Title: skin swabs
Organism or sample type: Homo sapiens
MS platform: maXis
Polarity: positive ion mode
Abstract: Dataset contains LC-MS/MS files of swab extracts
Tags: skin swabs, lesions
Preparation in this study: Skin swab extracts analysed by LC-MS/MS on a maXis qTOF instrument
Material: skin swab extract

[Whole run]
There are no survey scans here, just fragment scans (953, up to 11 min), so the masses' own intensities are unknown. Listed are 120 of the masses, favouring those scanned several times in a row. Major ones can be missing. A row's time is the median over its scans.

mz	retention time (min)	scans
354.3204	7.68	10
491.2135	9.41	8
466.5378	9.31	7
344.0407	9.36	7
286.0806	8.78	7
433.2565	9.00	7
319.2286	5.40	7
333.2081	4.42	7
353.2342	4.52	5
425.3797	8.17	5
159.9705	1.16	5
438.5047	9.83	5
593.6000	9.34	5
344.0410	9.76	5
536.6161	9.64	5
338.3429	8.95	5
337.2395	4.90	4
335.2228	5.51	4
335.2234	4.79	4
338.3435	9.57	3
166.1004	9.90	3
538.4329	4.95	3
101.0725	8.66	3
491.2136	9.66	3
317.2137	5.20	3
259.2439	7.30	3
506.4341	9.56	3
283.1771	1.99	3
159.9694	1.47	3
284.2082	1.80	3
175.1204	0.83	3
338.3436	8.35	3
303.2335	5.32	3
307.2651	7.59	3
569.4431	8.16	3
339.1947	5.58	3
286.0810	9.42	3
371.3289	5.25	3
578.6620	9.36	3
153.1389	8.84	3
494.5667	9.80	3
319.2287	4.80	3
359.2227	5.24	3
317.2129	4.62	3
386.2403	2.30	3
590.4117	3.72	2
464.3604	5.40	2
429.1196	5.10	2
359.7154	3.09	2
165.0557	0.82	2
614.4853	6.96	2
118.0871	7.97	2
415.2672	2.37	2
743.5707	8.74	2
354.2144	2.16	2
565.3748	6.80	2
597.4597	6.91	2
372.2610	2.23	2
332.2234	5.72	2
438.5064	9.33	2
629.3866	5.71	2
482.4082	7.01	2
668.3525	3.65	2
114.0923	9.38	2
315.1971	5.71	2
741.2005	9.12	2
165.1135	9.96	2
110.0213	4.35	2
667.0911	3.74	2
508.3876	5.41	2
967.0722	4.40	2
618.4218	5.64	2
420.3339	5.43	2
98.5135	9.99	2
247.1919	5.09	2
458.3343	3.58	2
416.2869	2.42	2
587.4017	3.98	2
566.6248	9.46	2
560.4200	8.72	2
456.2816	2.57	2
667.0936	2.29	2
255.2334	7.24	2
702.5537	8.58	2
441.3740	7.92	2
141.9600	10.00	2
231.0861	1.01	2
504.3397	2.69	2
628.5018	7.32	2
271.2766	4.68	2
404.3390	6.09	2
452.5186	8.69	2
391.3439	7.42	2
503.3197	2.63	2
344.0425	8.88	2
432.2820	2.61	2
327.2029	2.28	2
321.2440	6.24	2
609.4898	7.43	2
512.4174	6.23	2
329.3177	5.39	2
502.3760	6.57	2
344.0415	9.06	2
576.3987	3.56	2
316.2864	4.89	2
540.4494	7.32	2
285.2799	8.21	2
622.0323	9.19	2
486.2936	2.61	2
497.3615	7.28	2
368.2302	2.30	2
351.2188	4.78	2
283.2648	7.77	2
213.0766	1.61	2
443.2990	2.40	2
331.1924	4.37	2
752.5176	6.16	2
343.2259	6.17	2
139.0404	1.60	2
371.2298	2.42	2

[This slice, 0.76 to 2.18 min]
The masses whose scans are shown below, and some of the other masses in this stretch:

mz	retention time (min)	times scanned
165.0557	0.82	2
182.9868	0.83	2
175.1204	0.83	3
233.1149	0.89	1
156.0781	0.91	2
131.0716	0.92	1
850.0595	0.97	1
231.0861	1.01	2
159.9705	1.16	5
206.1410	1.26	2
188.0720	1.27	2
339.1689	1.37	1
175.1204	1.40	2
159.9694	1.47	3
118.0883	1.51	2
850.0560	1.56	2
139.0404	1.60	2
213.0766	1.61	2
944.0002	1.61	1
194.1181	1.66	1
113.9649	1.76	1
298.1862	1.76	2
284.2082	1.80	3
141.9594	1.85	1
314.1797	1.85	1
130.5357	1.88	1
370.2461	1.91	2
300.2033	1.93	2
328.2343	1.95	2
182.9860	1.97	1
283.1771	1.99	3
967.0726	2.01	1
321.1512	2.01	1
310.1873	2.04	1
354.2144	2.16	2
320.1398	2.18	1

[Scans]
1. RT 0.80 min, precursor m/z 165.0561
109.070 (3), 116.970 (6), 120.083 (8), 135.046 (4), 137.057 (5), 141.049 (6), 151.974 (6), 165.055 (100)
Ion formula probably C9H9O3+. A better scan would help confirm this.

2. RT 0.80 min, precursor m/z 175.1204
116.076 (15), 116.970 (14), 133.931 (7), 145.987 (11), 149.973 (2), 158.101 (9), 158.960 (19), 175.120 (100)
Ion formula probably C6H15N4O2+. A better scan would help confirm this.

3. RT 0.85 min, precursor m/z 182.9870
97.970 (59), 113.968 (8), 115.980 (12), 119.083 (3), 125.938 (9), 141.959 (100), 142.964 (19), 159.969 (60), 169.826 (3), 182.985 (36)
Reads as inorganic or metal-containing ion. Estimated probability 0.80.

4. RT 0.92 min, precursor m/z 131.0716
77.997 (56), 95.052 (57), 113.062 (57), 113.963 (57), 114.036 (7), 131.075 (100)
Precursor loses H2O to 113.062, 2 H2O to 95.052.

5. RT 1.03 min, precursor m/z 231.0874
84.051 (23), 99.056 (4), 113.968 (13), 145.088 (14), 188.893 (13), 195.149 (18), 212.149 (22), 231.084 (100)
Precursor loses C3H2O3 to 145.088. By mass alone: 99.056 C4H7N2O+.

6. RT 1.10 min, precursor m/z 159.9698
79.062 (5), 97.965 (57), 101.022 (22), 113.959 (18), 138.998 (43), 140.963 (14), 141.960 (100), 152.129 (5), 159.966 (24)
Ion formula probably C4H2NO4S+. A better scan would help confirm this.

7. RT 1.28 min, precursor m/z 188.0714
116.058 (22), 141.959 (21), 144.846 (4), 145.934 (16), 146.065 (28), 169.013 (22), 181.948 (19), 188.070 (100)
Ion formula C11H10NO2+; adduct and structure open. A better scan would help confirm this.

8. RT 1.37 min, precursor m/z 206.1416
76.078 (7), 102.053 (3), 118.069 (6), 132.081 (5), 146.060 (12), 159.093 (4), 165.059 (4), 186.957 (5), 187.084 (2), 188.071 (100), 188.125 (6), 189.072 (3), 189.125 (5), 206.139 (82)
Ion formula C9H20NO4+; adduct and structure open. Much of the strong signal is not assigned to this ion.

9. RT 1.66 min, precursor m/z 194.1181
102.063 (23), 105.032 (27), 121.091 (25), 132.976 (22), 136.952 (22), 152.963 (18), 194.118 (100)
Ion formula probably C11H16NO2+. A better scan would help confirm this.

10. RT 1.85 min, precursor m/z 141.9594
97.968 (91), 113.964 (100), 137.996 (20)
Ion formula probably C4NO3S+. This ion alone may not settle the call. Estimated probability 0.85.
Peak assignments:
  113.964 C3NO2S+ loss of CO
  97.968 C3NOS+ loss of CO2

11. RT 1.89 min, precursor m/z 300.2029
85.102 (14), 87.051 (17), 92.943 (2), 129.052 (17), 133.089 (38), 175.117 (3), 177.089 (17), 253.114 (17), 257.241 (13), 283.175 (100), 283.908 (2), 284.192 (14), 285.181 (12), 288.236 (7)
Ion formula probably C12H30NO7+. This ion alone may not settle the call. Estimated probability 0.57.
Peak assignments:
  283.175 C12H27O7+ loss of NH3
  85.102 C6H13+

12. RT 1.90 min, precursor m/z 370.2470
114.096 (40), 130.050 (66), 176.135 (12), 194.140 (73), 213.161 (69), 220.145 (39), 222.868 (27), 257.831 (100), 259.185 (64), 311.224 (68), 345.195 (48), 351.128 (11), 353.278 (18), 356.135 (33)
Ion formula probably C16H36NO8+. A better scan would help confirm this.

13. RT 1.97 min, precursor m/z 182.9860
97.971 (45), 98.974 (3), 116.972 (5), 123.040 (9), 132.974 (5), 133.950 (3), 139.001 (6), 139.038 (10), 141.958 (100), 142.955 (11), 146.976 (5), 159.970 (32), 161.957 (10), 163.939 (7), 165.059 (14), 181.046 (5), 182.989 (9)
Likely iron adduct ion: FeC5H7N2O2+. Estimated probability 0.70.

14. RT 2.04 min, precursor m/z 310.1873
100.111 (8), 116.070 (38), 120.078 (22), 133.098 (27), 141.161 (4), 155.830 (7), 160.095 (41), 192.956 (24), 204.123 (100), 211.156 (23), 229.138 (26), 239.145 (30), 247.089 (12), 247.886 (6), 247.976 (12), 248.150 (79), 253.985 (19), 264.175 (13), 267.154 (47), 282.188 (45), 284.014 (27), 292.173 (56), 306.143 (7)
Candidate ion formulas, none certain: C13H28NO7+ 0.51. Top candidate: [M+H]+ of C13H27NO7. Assuming C13H28NO7+: fragment formulas: 292.173 C13H26NO6+, 282.188 C12H28NO6+, 248.150 C11H22NO5+, 204.123 C9H18NO4+, 160.095 C7H14NO3+, 116.070 C5H10NO2+, 100.111 C6H14N+.

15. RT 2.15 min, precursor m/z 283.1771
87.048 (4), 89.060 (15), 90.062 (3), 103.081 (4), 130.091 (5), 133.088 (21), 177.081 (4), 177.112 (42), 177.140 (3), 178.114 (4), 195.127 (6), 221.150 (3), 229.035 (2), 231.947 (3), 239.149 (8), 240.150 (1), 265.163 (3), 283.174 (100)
[M+H]+ of C12H26O7; a weak lead is Hexaethylene glycol, OCCOCCOCCOCCOCCOCCO or something close to it. A better scan would help confirm this. Estimated probability 0.59.
Possible structures for C12H26O7 [M+H]+ (probability):
  Hexaethylene glycol, OCCOCCOCCOCCOCCOCCO, p=35%
  something else, p=65%
Peak assignments:
  283.174 C12H27O7+ precursor
  265.163 C12H25O6+ loss of H2O
  239.149 C10H23O6+ loss of C2H4O
  177.112 C8H17O4+
  89.060 C4H9O2+

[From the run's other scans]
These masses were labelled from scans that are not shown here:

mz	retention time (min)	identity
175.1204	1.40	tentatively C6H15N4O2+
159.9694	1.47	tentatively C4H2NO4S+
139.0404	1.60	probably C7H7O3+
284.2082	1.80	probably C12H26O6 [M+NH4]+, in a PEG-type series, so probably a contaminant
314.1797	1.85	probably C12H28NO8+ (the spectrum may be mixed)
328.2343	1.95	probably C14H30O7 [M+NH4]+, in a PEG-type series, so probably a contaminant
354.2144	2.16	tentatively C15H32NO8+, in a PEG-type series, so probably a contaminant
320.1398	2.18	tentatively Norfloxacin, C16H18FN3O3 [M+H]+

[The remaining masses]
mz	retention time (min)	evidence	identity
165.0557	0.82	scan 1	tentatively C9H9O3+
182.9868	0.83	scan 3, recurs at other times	probably an inorganic or metal-containing ion (perhaps background, or a peak's tail)
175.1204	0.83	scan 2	tentatively C6H15N4O2+
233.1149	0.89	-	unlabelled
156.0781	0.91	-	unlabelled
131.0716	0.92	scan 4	unlabelled
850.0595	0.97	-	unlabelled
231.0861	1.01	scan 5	unlabelled
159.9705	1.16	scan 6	tentatively C4H2NO4S+
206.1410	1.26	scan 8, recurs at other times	probably C9H20NO4+ (the spectrum may be mixed) (perhaps background, or a peak's tail)
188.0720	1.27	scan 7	probably C11H10NO2+
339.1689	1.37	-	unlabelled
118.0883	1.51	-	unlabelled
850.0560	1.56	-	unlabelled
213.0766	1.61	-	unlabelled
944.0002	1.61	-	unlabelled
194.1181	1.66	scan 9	tentatively C11H16NO2+
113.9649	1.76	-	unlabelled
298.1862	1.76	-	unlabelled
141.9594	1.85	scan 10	tentatively C4NO3S+
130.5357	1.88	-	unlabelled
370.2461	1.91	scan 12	tentatively C16H36NO8+
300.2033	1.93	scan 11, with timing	probably [M+NH4]+ of the molecule that gives 283.1771 (tentatively Hexaethylene glycol or an isomer), usually a lab contaminant
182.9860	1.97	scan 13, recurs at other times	probably an iron adduct ion (perhaps background, or a peak's tail)
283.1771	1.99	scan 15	tentatively Hexaethylene glycol or an isomer, C12H26O7 [M+H]+, usually a lab contaminant
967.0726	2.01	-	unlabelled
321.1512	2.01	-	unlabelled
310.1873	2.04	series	probably an ethoxylated polymer, one of a series 44.026 Da apart in neutral mass

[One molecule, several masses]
- At 1.99 min, 2 masses probably come from one molecule, tentatively Hexaethylene glycol or an isomer (C12H26O7), usually a lab contaminant: 283.1771 [M+H]+ and 300.2033 [M+NH4]+.